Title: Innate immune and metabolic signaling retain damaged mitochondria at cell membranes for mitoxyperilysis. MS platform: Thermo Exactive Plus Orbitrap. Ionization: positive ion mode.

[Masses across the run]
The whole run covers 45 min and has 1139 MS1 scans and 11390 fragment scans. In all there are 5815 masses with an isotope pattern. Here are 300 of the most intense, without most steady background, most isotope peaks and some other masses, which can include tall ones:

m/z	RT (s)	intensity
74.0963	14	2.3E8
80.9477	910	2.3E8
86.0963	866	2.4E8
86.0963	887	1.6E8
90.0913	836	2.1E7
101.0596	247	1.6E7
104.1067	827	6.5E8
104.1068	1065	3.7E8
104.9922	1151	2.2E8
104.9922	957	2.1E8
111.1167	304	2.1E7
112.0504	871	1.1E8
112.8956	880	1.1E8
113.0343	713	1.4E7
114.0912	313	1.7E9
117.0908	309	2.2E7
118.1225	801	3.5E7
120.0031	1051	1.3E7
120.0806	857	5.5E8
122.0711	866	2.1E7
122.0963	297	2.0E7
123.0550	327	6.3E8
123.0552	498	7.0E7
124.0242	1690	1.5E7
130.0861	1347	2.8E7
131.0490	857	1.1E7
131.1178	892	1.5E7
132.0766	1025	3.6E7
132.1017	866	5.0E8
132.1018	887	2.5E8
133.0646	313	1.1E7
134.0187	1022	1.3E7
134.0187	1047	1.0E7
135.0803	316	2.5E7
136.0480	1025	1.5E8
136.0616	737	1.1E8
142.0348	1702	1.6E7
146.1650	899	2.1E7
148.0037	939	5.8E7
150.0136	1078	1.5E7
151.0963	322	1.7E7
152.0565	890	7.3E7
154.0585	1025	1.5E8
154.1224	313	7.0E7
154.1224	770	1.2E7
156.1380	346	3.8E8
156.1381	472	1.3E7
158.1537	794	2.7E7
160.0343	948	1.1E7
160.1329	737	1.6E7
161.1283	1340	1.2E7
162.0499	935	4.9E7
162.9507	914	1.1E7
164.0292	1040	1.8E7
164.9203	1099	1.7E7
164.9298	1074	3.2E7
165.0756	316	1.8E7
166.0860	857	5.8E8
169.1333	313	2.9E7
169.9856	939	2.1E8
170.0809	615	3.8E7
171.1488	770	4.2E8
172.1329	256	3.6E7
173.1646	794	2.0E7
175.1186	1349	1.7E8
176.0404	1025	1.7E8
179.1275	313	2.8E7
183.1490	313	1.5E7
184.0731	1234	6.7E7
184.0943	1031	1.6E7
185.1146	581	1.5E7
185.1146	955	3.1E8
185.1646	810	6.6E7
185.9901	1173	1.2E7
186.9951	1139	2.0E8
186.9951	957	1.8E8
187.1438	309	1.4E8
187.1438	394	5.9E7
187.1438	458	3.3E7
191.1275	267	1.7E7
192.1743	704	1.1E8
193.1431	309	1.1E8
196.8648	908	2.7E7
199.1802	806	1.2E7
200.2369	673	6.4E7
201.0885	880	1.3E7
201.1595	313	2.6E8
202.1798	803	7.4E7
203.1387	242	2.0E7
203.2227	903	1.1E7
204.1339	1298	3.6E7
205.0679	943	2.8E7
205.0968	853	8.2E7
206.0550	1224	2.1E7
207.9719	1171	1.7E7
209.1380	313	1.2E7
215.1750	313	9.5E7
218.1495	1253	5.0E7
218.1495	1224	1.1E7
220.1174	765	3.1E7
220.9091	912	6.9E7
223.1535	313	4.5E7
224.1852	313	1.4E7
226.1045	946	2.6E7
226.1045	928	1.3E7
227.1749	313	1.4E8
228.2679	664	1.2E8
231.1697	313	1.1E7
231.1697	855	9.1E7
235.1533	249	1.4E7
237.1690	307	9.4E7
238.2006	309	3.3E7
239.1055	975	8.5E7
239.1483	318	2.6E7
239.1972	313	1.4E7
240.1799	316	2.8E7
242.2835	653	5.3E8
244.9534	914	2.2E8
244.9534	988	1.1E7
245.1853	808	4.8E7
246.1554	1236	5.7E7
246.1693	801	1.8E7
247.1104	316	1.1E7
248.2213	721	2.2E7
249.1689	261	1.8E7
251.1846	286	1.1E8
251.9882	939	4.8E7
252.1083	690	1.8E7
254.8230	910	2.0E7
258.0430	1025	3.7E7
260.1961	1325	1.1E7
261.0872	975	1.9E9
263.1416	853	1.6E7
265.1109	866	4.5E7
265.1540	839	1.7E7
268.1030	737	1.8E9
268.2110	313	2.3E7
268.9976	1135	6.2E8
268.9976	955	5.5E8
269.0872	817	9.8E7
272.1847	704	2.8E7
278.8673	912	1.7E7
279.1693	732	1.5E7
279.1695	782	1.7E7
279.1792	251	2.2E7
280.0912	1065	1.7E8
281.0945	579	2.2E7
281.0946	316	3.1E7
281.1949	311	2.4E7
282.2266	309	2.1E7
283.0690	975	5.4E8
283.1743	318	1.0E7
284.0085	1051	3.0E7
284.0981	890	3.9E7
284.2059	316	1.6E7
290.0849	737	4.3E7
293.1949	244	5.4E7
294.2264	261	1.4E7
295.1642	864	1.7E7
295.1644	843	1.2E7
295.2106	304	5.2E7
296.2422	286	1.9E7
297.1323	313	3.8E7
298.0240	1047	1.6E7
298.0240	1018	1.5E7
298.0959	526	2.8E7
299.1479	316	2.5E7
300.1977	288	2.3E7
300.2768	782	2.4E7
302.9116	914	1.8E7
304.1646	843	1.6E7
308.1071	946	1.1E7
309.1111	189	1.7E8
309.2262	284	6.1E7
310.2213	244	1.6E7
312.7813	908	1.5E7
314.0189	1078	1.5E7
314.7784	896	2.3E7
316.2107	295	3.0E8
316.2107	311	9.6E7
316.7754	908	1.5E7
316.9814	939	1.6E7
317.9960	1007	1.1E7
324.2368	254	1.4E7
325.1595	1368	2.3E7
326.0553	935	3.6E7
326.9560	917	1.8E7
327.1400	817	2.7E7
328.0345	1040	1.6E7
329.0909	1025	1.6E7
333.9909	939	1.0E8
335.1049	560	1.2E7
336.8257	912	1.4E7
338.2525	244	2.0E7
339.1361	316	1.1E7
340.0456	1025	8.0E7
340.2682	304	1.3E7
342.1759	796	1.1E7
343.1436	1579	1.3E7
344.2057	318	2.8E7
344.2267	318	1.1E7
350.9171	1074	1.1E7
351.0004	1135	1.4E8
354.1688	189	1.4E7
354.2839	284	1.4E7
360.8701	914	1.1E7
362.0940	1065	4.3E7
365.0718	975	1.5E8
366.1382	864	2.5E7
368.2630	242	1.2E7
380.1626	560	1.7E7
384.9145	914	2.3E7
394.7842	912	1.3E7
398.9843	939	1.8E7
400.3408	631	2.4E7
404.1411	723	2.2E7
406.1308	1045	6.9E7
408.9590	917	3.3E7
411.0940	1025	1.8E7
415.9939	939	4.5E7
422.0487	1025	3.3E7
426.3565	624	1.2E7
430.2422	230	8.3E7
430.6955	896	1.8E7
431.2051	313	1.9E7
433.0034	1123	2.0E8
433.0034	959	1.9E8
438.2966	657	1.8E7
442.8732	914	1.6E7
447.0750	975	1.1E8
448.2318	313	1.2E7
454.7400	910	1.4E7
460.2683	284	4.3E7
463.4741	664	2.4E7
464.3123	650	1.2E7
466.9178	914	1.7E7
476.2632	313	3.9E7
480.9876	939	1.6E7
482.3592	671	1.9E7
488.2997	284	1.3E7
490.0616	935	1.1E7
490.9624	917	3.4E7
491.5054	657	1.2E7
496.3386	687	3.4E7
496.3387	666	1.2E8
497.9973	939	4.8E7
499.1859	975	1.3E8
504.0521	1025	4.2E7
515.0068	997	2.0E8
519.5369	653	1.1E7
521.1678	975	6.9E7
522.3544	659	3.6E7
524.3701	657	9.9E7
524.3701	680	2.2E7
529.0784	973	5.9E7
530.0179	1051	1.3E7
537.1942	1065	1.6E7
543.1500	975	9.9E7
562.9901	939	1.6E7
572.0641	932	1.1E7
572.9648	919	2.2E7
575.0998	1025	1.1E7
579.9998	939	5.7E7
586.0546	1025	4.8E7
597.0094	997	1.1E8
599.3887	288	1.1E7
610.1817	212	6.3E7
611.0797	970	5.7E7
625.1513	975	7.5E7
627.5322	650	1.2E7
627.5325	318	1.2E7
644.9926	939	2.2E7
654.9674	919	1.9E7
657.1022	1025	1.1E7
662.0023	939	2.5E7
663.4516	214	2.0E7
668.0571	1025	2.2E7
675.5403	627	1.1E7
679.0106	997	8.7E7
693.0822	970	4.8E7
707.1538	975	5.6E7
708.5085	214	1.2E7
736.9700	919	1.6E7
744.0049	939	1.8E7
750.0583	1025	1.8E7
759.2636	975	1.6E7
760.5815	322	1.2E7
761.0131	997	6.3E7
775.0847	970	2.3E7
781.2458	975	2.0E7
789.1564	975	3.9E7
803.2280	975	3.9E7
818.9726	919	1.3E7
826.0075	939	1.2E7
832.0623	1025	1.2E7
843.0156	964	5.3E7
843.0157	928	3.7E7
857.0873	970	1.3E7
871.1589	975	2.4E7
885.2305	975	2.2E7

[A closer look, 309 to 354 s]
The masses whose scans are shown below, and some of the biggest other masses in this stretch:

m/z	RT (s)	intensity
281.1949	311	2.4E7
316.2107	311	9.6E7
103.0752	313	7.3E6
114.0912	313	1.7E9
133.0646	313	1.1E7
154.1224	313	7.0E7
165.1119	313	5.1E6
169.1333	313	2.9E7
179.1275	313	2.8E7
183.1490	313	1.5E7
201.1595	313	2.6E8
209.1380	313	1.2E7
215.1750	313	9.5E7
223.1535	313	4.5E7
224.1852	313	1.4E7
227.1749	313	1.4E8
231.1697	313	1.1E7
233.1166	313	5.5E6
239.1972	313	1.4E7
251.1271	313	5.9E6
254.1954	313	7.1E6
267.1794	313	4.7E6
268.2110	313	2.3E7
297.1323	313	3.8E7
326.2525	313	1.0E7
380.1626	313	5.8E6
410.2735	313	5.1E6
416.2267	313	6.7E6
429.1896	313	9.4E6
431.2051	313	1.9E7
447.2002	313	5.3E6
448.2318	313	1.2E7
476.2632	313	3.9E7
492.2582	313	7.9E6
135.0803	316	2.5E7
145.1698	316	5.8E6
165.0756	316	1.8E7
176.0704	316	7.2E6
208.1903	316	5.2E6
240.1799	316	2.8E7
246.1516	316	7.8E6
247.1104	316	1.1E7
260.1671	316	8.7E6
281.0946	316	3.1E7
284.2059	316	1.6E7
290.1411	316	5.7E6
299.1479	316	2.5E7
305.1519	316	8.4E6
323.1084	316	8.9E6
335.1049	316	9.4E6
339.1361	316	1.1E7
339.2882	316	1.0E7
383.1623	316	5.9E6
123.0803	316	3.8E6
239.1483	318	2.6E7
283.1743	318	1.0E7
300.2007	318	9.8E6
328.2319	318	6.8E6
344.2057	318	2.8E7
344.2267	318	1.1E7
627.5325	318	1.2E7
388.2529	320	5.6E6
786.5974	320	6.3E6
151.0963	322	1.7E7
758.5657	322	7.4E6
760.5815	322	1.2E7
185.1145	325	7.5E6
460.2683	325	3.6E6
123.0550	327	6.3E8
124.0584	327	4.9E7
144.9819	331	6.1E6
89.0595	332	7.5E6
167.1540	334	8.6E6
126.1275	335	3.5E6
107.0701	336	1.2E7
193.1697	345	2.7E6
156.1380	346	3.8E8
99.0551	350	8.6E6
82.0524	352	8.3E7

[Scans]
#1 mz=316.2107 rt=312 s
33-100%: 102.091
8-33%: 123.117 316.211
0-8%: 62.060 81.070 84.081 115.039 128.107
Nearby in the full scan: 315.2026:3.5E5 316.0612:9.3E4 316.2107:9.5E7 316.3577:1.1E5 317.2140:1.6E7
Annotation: Peaks explained: 128.107 C7H14NO+, 123.117 C9H15+, 115.039 C5H7O3+, 102.091 C5H12NO+, 81.070 C6H9+, 62.060 C2H8NO+. Ion C16H30NO5+, likely [M+H]+ of C16H29NO5; structure open. Class: Fatty Acyls.
Candidates for C16H29NO5 [M+H]+, with the chance of each: COC(=O)CCC(=O)OCCN1C(C)(C)CC(O)CC1(C)C 0.10; CC1(C)CC(OC(=O)CCCC(=O)O)CC(C)(C)N1CCO (in silico) 0.03; COC(=O)CCC(=O)OC1CC(C)(C)N(CCO)C(C)(C)C1 (in silico) 0.03; other 0.84

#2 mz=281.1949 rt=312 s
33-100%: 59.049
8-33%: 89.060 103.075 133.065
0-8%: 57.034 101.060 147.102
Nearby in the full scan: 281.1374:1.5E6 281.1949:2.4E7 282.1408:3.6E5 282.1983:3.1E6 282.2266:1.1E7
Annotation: Ion C13H29O6+, likely [M+H]+ of C13H28O6; structure open. Class: Organooxygen compounds.

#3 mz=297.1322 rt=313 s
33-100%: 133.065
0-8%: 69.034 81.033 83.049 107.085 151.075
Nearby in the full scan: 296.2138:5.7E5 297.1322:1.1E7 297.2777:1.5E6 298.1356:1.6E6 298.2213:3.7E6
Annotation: Ion C15H21O6+, likely [M+H]+ of C15H20O6; structure open.

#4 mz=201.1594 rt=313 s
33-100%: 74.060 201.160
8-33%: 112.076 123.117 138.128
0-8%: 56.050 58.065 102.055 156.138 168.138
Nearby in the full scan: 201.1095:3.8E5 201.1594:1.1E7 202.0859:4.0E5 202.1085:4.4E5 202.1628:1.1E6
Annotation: Assigned product ions: 112.076 C6H10NO+, 74.060 C3H8NO+. Ion C10H21N2O2+, likely [M+H]+ of C10H20N2O2; structure open.
Candidates for C10H20N2O2 [M+H]+, with the chance of each: N-(1-hydroxy-2,2,6,6-tetramethylpiperidin-4-yl)formamide, CC1(C)CC(NC=O)CC(C)(C)N1O 0.62; other 0.38

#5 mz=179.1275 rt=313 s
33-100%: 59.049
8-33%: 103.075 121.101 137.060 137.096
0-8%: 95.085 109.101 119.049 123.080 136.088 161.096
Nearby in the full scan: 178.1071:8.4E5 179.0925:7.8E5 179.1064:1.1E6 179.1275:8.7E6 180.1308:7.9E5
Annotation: Ion C8H19O4+, likely [M+H]+ of C8H18O4; structure open. Class: Organooxygen compounds.
Candidates for C8H18O4 [M+H]+, with the chance of each: 2-(2-(2-ethoxyethoxy)ethoxy)ethanol, COCCOCCOCCOC 0.24; other 0.76

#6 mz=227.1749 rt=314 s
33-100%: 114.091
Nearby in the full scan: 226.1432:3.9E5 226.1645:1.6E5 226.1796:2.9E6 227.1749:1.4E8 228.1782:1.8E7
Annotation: The ion is C12H23N2O2+.

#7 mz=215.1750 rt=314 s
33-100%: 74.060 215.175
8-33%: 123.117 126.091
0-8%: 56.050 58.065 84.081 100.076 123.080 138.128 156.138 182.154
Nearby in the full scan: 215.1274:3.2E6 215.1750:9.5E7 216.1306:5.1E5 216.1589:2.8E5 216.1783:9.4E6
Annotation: Ion C11H23N2O2+, likely [M+H]+ of C11H22N2O2; structure open. Class: Piperidines.
Candidates for C11H22N2O2 [M+H]+, with the chance of each: N-(1-hydroxy-2,2,6,6-tetramethylpiperidin-4-yl)acetamide, CC(=O)NC1CC(C)(C)N(O)C(C)(C)C1 0.42; N-(1-hydroxy-2,2,6,6-tetramethylpiperidin-3-yl)acetamide, CC(=O)NC1CCC(C)(C)N(O)C1(C)C 0.17; CC(=O)NCC1CC(C)(C)N(O)C1(C)C 0.06; N-(1-hydroxy-2,2,3,3-tetramethylpiperidin-4-yl)acetamide, CC(=O)NC1CCN(O)C(C)(C)C1(C)C 0.06; N-(1-hydroxy-2,2,4,6-tetramethylpiperidin-4-yl)acetamide, CC(=O)NC1(C)CC(C)N(O)C(C)(C)C1 0.05; other 0.24

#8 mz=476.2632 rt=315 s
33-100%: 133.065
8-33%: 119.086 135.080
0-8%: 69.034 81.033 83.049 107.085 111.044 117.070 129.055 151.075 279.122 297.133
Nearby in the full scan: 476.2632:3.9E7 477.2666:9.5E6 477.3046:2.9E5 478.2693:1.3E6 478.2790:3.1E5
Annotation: Level 4: C26H38NO7+.

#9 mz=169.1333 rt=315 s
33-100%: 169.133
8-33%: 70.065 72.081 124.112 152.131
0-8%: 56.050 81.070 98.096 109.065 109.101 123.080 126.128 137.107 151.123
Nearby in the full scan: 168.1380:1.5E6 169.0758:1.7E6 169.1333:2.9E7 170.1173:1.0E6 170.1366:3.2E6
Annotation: The ion is C9H17N2O+.

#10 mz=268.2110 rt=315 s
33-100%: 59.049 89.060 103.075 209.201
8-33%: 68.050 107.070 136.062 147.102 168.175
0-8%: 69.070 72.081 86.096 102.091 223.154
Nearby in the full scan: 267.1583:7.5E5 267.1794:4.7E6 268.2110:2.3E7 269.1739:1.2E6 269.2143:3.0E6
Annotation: The ion is C12H30NO5+. This ion alone may not settle the call.

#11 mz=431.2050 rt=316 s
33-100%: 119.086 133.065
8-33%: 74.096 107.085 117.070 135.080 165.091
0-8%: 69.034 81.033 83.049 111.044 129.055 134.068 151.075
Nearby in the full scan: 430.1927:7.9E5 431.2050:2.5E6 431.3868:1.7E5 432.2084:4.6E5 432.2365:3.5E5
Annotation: Assigned product ions: 165.091 C10H13O2+, 135.080 C9H11O+, 133.065 C9H9O+, 119.086 C9H11+, 117.070 C9H9+, 107.085 C8H11+. Best ion formula, uncertain: C24H31O7+.

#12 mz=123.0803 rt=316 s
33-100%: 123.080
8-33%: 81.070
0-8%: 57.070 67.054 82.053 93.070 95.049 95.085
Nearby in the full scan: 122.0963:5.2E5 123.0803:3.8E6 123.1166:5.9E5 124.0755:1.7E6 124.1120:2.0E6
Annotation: Assigned product ions: 95.085 C7H11+, 81.070 C6H9+. The ion is C8H11O+.

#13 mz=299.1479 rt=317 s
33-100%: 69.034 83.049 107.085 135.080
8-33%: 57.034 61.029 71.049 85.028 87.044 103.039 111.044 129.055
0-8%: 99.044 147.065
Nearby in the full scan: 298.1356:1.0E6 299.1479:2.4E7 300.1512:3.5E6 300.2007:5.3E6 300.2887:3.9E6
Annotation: Ion C15H23O6+, likely [M+H]+ of C15H22O6; structure open.
Candidates for C15H22O6 [M+H]+, with the chance of each: Cc1ccc(C2OCC(O)C(C(O)C(O)CO)O2)cc1C 0.14; Cc1ccc(C2OC(CO)C(O)C(C(O)CO)O2)cc1C 0.11; Cc1ccc(C2OCC(O)C(C(O)C(O)CO)O2)c(C)c1 0.05; other 0.70

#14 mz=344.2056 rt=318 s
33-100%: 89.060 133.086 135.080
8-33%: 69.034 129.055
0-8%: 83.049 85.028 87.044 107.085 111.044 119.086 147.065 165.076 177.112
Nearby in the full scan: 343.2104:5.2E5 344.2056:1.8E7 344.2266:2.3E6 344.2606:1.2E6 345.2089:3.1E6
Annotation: Assigned ions: 133.086 C6H13O3+, 89.060 C4H9O2+. Best ion formula, uncertain: C17H30NO6+.

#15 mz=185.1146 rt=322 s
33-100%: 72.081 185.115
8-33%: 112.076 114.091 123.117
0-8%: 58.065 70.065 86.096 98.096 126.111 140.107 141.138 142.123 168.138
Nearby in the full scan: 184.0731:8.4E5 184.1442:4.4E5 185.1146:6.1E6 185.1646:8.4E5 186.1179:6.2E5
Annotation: By mass alone: 140.107 C8H14NO+, 114.091 C6H12NO+, 112.076 C6H10NO+.

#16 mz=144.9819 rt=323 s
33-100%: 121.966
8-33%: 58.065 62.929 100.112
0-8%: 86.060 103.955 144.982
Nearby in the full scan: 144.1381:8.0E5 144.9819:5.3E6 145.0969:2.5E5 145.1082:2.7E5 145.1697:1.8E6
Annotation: Likely inorganic or metal-containing ion. A better scan would help confirm this.

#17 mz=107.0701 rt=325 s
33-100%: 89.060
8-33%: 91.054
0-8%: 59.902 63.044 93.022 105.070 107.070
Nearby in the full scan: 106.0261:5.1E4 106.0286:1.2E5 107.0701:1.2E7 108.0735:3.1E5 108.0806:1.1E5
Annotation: Neutral losses: H2O to 89.060. Tentatively Diethylene glycol, OCCOCCO or a related isomer (C4H10O3, [M+H]+). Class: Organooxygen compounds.
Candidates for C4H10O3 [M+H]+, with the chance of each: Diethylene glycol, OCCOCCO 0.47; other 0.53

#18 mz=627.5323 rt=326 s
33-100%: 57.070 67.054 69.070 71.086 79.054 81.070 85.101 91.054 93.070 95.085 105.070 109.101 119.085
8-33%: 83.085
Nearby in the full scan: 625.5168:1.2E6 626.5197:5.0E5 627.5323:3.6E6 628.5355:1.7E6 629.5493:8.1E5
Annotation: Assigned product ions: 95.085 C7H11+, 71.086 C5H11+, 57.070 C4H9+. Best ion formula, uncertain: C41H71O4+.

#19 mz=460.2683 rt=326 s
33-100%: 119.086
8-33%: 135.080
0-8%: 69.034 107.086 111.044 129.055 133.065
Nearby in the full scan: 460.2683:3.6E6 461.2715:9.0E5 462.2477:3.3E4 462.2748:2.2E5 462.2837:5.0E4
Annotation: Assigned ions: 135.080 C9H11O+, 119.086 C9H11+, 107.086 C8H11+, 69.034 C4H5O+. The ion is best explained as C26H38NO6+.

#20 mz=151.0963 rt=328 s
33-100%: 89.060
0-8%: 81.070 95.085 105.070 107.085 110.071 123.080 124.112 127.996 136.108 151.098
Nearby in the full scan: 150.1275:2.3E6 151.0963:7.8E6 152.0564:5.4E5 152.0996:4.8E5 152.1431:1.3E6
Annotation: Likely Triethylene glycol, OCCOCCOCCO (C6H14O4, [M+H]+). A better scan would help confirm this.
Candidates for C6H14O4 [M+H]+, with the chance of each: Triethylene glycol, OCCOCCOCCO 0.72; other 0.28

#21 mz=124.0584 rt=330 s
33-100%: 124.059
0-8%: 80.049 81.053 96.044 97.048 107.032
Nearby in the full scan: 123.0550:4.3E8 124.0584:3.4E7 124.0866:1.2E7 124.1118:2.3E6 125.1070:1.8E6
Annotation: Neutral losses: HCN to 97.048, HNCO to 81.053. Best ion formula, uncertain: C6H7N2O+. The selected precursor is its M+1 isotope peak.

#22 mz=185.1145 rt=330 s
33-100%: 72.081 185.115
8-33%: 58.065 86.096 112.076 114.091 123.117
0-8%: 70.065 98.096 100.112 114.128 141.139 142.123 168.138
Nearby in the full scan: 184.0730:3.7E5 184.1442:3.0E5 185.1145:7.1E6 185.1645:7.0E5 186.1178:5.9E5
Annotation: By mass alone: 114.091 C6H12NO+, 112.076 C6H10NO+.

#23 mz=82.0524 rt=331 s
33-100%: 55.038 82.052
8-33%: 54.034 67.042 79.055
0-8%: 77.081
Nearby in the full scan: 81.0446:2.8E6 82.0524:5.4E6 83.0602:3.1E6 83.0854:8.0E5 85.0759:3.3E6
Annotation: By mass alone: 54.034 C3H4N+.

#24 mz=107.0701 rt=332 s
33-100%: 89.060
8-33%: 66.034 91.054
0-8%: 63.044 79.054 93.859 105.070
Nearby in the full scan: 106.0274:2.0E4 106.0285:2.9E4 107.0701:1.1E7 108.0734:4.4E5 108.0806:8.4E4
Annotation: Neutral losses: H2O to 89.060. Likely Diethylene glycol, OCCOCCO (C4H10O3, [M+H]+). Class: Organooxygen compounds. A better scan would help confirm this.
Candidates for C4H10O3 [M+H]+, with the chance of each: Diethylene glycol, OCCOCCO 0.76; other 0.24

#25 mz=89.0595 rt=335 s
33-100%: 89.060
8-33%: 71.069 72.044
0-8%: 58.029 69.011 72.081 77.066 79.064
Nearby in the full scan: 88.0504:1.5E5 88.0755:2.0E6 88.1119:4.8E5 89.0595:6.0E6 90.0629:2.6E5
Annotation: Best ion formula, uncertain: C4H9O2+. May be an in-source fragment.

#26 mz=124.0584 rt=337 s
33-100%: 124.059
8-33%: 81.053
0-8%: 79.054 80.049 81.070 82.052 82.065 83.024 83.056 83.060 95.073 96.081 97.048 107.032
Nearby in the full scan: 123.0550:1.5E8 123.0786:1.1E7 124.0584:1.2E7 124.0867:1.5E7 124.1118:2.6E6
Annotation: Neutral losses: HNCO to 81.053. The ion is C6H7N2O+. The selected precursor is its M+1 isotope peak. The spectrum may be mixed.

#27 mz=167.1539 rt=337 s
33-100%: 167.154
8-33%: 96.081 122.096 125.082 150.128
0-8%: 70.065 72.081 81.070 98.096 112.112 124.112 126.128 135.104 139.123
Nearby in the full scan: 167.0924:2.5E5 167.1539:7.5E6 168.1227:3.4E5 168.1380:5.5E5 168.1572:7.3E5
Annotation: Neutral losses: NH3 to 150.128, C2H7N to 122.096. The ion is C10H19N2+.

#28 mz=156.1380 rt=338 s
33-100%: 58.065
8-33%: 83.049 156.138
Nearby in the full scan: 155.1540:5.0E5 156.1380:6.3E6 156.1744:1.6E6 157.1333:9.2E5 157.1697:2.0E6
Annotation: Fragments: 83.049 C5H7O+, 58.065 C3H8N+. Likely Triacetonamine, CC1(C)CC(=O)CC(C)(C)N1 (C9H17NO, [M+H]+).
Candidates for C9H17NO [M+H]+, with the chance of each: Triacetonamine, CC1(C)CC(=O)CC(C)(C)N1 0.86; other 0.14

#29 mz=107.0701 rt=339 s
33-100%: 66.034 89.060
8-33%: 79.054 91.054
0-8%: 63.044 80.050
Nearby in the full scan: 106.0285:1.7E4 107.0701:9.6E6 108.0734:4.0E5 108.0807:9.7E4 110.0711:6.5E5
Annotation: Neutral losses: H2O to 89.060. Likely Diethylene glycol, OCCOCCO (C4H10O3, [M+H]+). Class: Organooxygen compounds.
Candidates for C4H10O3 [M+H]+, with the chance of each: Diethylene glycol, OCCOCCO 0.79; other 0.21

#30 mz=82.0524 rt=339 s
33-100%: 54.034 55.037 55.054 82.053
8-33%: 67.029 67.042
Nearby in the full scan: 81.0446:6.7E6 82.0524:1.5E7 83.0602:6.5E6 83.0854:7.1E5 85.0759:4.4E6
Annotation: By mass alone: 67.029 C3H3N2+, 54.034 C3H4N+.

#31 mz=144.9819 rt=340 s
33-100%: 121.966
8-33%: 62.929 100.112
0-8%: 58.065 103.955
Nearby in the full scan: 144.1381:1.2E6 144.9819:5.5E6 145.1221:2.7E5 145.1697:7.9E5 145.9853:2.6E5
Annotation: Likely inorganic or metal-containing ion. A better scan would help confirm this.

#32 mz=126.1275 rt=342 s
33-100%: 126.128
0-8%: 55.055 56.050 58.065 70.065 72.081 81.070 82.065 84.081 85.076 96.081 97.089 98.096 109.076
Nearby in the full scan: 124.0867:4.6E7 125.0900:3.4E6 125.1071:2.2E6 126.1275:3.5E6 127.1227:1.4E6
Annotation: Neutral losses: C2H4 to 98.096, C3H6 to 84.081, C2H7N to 81.070, C4H8 to 70.065. Ion C8H16N+, likely [M+H]+ of C8H15N; structure open.

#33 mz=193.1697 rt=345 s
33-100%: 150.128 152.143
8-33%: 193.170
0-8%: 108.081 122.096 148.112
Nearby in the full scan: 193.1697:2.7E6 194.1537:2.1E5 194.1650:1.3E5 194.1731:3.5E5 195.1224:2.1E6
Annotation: Assigned ions: 152.143 C10H18N+, 150.128 C10H16N+, 122.096 C8H12N+, 108.081 C7H10N+. Best ion formula, uncertain: C12H21N2+.

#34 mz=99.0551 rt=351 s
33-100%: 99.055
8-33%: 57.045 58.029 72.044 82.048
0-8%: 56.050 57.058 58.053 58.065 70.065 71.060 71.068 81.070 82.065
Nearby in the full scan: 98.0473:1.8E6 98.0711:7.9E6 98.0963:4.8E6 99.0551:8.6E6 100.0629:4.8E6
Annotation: Fragments: 72.044 C3H6NO+, 58.029 C2H4NO+. The ion is C4H7N2O+.

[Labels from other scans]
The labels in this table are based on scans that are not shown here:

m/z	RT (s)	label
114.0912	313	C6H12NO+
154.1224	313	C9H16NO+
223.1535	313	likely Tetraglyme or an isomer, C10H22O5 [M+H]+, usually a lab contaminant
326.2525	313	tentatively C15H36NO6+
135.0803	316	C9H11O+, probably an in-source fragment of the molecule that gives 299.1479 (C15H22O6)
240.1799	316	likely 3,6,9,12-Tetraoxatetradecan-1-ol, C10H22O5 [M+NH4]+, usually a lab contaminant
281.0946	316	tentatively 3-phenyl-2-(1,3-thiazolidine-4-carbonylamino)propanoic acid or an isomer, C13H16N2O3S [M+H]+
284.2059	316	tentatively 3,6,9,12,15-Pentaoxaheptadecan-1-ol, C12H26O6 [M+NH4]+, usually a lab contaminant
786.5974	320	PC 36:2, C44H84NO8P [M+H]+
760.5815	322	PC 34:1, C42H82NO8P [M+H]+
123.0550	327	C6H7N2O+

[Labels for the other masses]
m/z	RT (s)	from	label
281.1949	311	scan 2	probably C13H28O6 [M+H]+
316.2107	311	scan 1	probably C16H29NO5 [M+H]+
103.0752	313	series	probably a PEG-type polymer or detergent, one of a series 44.026 Da apart in neutral mass
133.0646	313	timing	probably an in-source fragment of the molecule that gives 297.1323 (C15H20O6)
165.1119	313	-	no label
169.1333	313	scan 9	C9H17N2O+
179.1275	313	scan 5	probably C8H18O4 [M+H]+
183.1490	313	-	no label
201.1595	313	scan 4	probably C10H20N2O2 [M+H]+
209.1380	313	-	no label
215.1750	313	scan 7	probably C11H22N2O2 [M+H]+
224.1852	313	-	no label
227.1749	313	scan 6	C12H23N2O2+
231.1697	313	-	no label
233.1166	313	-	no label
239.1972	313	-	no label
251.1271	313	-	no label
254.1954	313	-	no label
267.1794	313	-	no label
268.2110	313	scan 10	probably C12H30NO5+
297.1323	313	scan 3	probably C15H20O6 [M+H]+
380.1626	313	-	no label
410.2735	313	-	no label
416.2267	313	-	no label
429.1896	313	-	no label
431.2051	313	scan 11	tentatively C24H31O7+
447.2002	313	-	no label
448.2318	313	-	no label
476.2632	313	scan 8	C26H38NO7+
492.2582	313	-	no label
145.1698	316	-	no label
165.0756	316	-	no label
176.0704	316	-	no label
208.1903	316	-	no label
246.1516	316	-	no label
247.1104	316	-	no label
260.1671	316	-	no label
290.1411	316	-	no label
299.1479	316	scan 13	probably C15H22O6 [M+H]+
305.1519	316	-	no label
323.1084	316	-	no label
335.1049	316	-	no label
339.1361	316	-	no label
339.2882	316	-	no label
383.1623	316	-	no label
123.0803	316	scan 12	C8H11O+
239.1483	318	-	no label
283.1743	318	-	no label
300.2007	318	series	probably a PEG-type polymer or detergent, one of a series 44.026 Da apart in neutral mass
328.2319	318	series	probably a PEG-type polymer or detergent, one of a series 44.026 Da apart in neutral mass
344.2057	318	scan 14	tentatively C17H30NO6+
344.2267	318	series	probably a PEG-type polymer or detergent, one of a series 44.026 Da apart in neutral mass
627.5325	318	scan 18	tentatively C41H71O4+
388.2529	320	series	probably a PEG-type polymer or detergent, one of a series 44.026 Da apart in neutral mass
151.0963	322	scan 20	likely Triethylene glycol, C6H14O4 [M+H]+, usually a lab contaminant
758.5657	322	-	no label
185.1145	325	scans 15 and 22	no label
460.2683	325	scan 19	C26H38NO6+
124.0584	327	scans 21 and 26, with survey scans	probably an isotope peak of 123.0550
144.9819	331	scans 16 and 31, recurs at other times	probably an inorganic or metal-containing ion (perhaps background, or a peak's tail)
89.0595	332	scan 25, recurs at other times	tentatively C4H9O2+ (perhaps background, or a peak's tail)
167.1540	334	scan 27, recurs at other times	C10H19N2+ (perhaps background, or a peak's tail)
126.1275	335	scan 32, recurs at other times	probably C8H15N [M+H]+ (perhaps background, or a peak's tail)
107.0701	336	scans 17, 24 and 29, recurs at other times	likely Diethylene glycol, C4H10O3 [M+H]+, usually a lab contaminant (perhaps background, or a peak's tail)
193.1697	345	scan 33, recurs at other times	tentatively C12H21N2+ (perhaps background, or a peak's tail)
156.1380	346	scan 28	likely Triacetonamine, C9H17NO [M+H]+, usually a lab contaminant
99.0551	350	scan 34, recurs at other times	C4H7N2O+ (perhaps background, or a peak's tail)
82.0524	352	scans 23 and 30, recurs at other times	no label (perhaps background, or a peak's tail)

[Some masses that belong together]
- At 313 s, 2 masses probably come from one molecule, C15H20O6: 297.1323 [M+H]+ and 133.0646 fragment.
- At 316 s, 2 masses probably come from one molecule, C15H22O6: 299.1479 [M+H]+ and 135.0803 fragment.